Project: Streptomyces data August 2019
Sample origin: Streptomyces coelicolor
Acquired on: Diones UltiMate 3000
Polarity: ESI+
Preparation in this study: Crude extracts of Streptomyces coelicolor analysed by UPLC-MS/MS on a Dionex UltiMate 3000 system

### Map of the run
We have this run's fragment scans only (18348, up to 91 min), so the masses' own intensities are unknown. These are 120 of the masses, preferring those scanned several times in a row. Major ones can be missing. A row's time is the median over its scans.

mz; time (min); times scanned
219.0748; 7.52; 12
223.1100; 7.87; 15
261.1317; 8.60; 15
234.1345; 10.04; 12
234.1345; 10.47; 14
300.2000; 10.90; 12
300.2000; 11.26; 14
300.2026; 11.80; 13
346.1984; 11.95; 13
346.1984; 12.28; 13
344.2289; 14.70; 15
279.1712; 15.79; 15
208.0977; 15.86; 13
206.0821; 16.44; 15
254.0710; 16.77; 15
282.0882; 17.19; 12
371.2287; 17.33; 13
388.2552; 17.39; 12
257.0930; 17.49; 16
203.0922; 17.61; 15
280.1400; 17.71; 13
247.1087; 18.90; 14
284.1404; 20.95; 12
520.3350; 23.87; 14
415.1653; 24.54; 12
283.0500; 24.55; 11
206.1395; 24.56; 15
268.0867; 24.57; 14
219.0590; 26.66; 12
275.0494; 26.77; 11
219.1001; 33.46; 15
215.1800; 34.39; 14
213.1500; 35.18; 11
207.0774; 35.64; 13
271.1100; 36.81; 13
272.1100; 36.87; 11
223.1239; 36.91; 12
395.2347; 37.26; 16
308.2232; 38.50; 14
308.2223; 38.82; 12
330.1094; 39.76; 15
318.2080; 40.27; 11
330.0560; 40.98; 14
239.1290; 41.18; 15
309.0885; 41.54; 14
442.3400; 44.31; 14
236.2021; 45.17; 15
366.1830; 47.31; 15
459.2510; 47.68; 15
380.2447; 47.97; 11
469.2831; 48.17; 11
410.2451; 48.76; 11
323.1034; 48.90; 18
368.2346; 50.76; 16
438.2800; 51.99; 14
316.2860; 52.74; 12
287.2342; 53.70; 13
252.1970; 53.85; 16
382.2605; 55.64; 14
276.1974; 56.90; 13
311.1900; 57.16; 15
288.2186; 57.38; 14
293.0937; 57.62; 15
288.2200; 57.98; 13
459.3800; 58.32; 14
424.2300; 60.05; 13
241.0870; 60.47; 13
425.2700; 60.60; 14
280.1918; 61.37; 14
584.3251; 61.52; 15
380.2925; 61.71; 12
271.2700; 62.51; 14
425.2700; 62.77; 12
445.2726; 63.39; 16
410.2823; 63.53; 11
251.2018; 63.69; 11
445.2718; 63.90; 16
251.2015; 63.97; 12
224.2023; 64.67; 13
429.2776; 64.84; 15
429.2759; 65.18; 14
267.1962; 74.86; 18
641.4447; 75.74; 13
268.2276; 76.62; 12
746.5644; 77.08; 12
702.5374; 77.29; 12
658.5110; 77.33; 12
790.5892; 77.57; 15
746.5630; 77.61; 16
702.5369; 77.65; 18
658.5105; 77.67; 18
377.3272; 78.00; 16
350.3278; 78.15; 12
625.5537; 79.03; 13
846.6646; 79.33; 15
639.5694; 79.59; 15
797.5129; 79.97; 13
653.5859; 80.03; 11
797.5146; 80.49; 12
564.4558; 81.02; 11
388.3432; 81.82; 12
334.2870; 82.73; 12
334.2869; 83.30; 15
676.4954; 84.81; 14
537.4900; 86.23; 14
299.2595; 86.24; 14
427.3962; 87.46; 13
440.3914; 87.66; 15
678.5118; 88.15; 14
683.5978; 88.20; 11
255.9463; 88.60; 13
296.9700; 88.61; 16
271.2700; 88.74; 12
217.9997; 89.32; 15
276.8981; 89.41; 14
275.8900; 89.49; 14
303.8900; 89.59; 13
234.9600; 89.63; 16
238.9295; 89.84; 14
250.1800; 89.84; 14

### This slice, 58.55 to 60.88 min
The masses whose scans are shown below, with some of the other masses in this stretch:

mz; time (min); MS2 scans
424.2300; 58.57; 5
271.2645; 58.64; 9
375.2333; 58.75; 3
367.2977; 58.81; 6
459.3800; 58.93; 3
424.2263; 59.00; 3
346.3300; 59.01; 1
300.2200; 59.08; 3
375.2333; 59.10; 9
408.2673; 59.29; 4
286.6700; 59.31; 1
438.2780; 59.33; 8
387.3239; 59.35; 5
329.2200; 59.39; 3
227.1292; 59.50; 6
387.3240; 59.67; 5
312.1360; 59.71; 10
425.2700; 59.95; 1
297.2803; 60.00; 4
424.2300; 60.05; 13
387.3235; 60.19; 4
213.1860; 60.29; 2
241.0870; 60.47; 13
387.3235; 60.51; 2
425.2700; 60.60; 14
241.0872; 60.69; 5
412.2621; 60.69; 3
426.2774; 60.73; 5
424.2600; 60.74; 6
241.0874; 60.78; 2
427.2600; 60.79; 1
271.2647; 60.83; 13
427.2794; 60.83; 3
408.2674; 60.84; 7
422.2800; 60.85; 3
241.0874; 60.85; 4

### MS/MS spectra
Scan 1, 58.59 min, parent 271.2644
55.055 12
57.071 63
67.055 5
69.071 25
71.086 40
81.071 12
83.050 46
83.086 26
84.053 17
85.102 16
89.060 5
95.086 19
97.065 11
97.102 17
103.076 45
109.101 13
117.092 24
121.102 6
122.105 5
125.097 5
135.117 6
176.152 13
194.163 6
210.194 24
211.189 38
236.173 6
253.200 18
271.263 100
By mass alone: 117.092 C6H13O2+, 103.076 C5H11O2+, 97.102 C7H13+, 89.060 C4H9O2+, 85.102 C6H13+, 83.086 C6H11+, 71.086 C5H11+, 69.071 C5H9+, 67.055 C5H7+.

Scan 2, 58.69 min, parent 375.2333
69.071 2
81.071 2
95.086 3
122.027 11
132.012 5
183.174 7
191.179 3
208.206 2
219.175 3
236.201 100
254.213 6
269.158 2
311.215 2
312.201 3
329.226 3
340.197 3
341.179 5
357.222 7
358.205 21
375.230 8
Ion C18H35N2O4S+, likely [M+H]+ of C18H34N2O4S; structure open.

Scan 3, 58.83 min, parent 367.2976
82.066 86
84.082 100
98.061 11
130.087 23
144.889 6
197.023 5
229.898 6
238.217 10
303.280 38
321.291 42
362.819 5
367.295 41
Tentative composition C21H39N2O3+.
Assigned peaks: 367.295: precursor; 321.291: C20H37N2O+ (loss of CH2O2); 238.217: C15H28NO+; 130.087: C6H12NO2+; 98.061: C5H8NO+; 84.082: C5H10N+; 82.066: C5H8N+

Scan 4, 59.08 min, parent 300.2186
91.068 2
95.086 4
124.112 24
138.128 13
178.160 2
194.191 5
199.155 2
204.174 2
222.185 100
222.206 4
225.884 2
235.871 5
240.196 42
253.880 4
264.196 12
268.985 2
By mass alone: 138.128 C9H16N+, 124.112 C8H14N+.

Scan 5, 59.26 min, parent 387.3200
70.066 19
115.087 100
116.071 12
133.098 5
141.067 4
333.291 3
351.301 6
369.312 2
By mass alone: 133.098 C5H13N2O2+, 116.071 C5H10NO2+, 115.087 C5H11N2O+, 70.066 C4H8N+. Commonly read as 70.066 (proline immonium), though other structures fit. Candidate ion formulas, none certain: C17H39N8O2+ 0.43.

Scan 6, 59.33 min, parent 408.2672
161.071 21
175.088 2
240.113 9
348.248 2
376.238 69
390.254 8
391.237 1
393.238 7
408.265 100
Ion C25H34N3O2+, likely [M+H]+ of C25H33N3O2; structure open.

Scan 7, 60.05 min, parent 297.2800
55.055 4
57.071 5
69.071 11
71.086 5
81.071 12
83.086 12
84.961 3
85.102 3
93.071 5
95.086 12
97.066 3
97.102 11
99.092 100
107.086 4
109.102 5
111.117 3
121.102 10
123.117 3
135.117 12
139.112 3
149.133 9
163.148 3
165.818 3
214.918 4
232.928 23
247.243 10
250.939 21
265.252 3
Tentative composition C19H37O2+. This spectrum alone may not be enough to confirm it. Much of the strong signal is not assigned to this ion.

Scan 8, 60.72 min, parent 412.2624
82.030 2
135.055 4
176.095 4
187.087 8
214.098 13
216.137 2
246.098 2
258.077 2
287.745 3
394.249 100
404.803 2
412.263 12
Ion formula C24H34N3O3+; adduct and structure open. This scan alone may not settle the call.

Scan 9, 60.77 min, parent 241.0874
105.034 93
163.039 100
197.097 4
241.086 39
Tentatively methyl 4-benzoylbenzoate, COC(=O)c1ccc(C(=O)c2ccccc2)cc1 (C15H12O3, [M+H]+).
Assigned peaks: 241.086: precursor; 163.039: C9H7O3+ (loss of C6H6); 105.034: C7H5O+
Ranked candidates for C15H12O3 [M+H]+: methyl 4-benzoylbenzoate, COC(=O)c1ccc(C(=O)c2ccccc2)cc1, p=51%; Cc1cc2ooc2c(C(=O)c2ccccc2)c1C, p=3%; none of these, p=46%

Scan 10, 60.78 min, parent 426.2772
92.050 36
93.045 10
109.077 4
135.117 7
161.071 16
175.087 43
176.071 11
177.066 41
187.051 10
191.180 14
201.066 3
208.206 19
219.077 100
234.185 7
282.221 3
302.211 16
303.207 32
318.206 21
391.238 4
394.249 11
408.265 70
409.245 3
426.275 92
By mass alone: 135.117 C10H15+, 93.045 C5H5N2+, 92.050 C6H6N+.

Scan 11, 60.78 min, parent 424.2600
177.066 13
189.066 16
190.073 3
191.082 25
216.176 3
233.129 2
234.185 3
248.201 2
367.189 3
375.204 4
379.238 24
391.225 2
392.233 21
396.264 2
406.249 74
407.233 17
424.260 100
Precursor loses H2O to 406.249, CH4O to 392.233.

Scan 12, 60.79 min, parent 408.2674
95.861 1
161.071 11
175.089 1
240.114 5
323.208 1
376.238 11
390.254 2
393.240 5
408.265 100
Tentative composition C25H34N3O2+. This scan alone may not settle the call.

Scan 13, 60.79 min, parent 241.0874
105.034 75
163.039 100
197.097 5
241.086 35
Tentatively methyl 4-benzoylbenzoate, COC(=O)c1ccc(C(=O)c2ccccc2)cc1 (C15H12O3, [M+H]+).
Assigned peaks: 241.086: precursor; 197.097: C14H13O+ (loss of CO2); 163.039: C9H7O3+ (loss of C6H6); 105.034: C7H5O+
Ranked candidates for C15H12O3 [M+H]+: methyl 4-benzoylbenzoate, COC(=O)c1ccc(C(=O)c2ccccc2)cc1, p=51%; Cc1cc2ooc2c(C(=O)c2ccccc2)c1C, p=3%; none of these, p=46%

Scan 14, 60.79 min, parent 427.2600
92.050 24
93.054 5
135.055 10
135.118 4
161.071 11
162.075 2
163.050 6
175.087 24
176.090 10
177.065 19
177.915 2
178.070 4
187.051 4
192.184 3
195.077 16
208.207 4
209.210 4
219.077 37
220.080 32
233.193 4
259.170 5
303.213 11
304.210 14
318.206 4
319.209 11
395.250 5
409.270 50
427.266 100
By mass alone: 135.118 C10H15+, 92.050 C6H6N+.

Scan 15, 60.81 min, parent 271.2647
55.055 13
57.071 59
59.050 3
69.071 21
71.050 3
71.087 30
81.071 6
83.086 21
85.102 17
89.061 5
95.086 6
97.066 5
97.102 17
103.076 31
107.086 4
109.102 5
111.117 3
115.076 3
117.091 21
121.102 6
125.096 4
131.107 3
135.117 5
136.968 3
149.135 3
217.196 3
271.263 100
By mass alone: 115.076 C6H11O2+, 111.117 C8H15+, 103.076 C5H11O2+, 97.102 C7H13+, 89.061 C4H9O2+, 85.102 C6H13+, 83.086 C6H11+, 71.087 C5H11+, 71.050 C4H7O+, 69.071 C5H9+.

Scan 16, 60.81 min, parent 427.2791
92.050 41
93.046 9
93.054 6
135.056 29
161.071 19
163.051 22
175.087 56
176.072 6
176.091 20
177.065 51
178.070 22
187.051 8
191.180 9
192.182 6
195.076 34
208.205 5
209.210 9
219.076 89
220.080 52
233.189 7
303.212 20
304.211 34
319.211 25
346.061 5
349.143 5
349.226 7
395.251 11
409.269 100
Precursor loses H2O to 409.269. By mass alone: 93.046 C5H5N2+, 92.050 C6H6N+.

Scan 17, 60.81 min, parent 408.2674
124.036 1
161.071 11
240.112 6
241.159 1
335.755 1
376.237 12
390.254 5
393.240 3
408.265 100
Tentative composition C25H34N3O2+. This scan alone may not settle the call.

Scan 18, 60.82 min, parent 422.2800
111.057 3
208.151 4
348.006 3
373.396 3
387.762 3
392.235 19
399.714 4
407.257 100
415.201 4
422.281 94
Tentative composition C26H36N3O2+. This scan alone may not settle the call.

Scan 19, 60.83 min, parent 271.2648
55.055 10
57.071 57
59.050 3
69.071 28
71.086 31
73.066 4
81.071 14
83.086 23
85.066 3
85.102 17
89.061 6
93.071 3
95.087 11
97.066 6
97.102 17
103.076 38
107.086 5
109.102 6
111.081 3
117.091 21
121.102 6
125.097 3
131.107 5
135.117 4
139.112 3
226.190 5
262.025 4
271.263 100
By mass alone: 131.107 C7H15O2+, 117.091 C6H13O2+, 103.076 C5H11O2+, 97.102 C7H13+, 89.061 C4H9O2+, 85.102 C6H13+, 85.066 C5H9O+, 83.086 C6H11+, 71.086 C5H11+, 69.071 C5H9+.

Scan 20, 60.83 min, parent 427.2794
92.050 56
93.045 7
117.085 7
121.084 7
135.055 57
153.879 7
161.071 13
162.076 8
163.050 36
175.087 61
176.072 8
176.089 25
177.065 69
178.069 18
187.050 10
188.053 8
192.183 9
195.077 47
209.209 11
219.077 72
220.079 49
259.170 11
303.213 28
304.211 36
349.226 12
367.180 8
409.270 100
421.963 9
Precursor loses H2O to 409.270. By mass alone: 93.045 C5H5N2+, 92.050 C6H6N+.

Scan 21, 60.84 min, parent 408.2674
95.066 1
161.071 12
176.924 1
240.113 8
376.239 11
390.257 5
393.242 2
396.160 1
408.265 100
Tentative composition C25H34N3O2+. This scan alone may not settle the call.

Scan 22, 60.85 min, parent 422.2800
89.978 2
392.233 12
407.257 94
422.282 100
Tentative composition C26H36N3O2+. This scan alone may not settle the call.

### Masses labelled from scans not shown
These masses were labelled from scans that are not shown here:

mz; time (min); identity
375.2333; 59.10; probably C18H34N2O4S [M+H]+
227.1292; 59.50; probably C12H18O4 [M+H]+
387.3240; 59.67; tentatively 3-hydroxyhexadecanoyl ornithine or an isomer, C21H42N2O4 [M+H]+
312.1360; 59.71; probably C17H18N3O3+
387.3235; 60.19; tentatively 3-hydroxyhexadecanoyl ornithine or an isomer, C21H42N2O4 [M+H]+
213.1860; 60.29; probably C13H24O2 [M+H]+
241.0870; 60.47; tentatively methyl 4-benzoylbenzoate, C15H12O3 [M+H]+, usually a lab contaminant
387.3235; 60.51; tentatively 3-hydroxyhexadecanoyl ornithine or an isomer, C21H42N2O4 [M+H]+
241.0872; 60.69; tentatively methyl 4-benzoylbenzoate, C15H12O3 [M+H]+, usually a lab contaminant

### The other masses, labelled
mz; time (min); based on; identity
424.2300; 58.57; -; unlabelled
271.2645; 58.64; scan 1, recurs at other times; unlabelled (perhaps background, or a peak's tail)
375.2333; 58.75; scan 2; probably C18H34N2O4S [M+H]+
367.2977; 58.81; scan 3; tentatively C21H39N2O3+
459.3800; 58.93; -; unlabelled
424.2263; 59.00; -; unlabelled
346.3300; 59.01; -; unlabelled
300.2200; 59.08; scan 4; unlabelled
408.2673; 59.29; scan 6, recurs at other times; probably C25H33N3O2 [M+H]+ (perhaps background, or a peak's tail)
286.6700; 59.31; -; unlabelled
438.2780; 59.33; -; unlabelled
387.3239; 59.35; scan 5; unlabelled
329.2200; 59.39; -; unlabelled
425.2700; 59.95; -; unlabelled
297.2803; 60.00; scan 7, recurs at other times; tentatively C19H37O2+ (the spectrum may be mixed) (perhaps background, or a peak's tail)
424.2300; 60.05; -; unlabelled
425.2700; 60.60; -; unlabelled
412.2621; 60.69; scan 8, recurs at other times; probably C24H34N3O3+ (perhaps background, or a peak's tail)
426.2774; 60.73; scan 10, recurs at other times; unlabelled (perhaps background, or a peak's tail)
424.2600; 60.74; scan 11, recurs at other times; unlabelled (perhaps background, or a peak's tail)
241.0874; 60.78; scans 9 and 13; tentatively methyl 4-benzoylbenzoate, C15H12O3 [M+H]+, usually a lab contaminant
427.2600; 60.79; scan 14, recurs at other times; unlabelled (perhaps background, or a peak's tail)
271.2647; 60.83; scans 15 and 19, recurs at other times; unlabelled (perhaps background, or a peak's tail)
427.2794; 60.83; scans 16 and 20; unlabelled
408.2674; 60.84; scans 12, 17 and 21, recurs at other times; tentatively C25H34N3O2+ (perhaps background, or a peak's tail)
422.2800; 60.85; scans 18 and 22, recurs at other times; tentatively C26H36N3O2+ (perhaps background, or a peak's tail)
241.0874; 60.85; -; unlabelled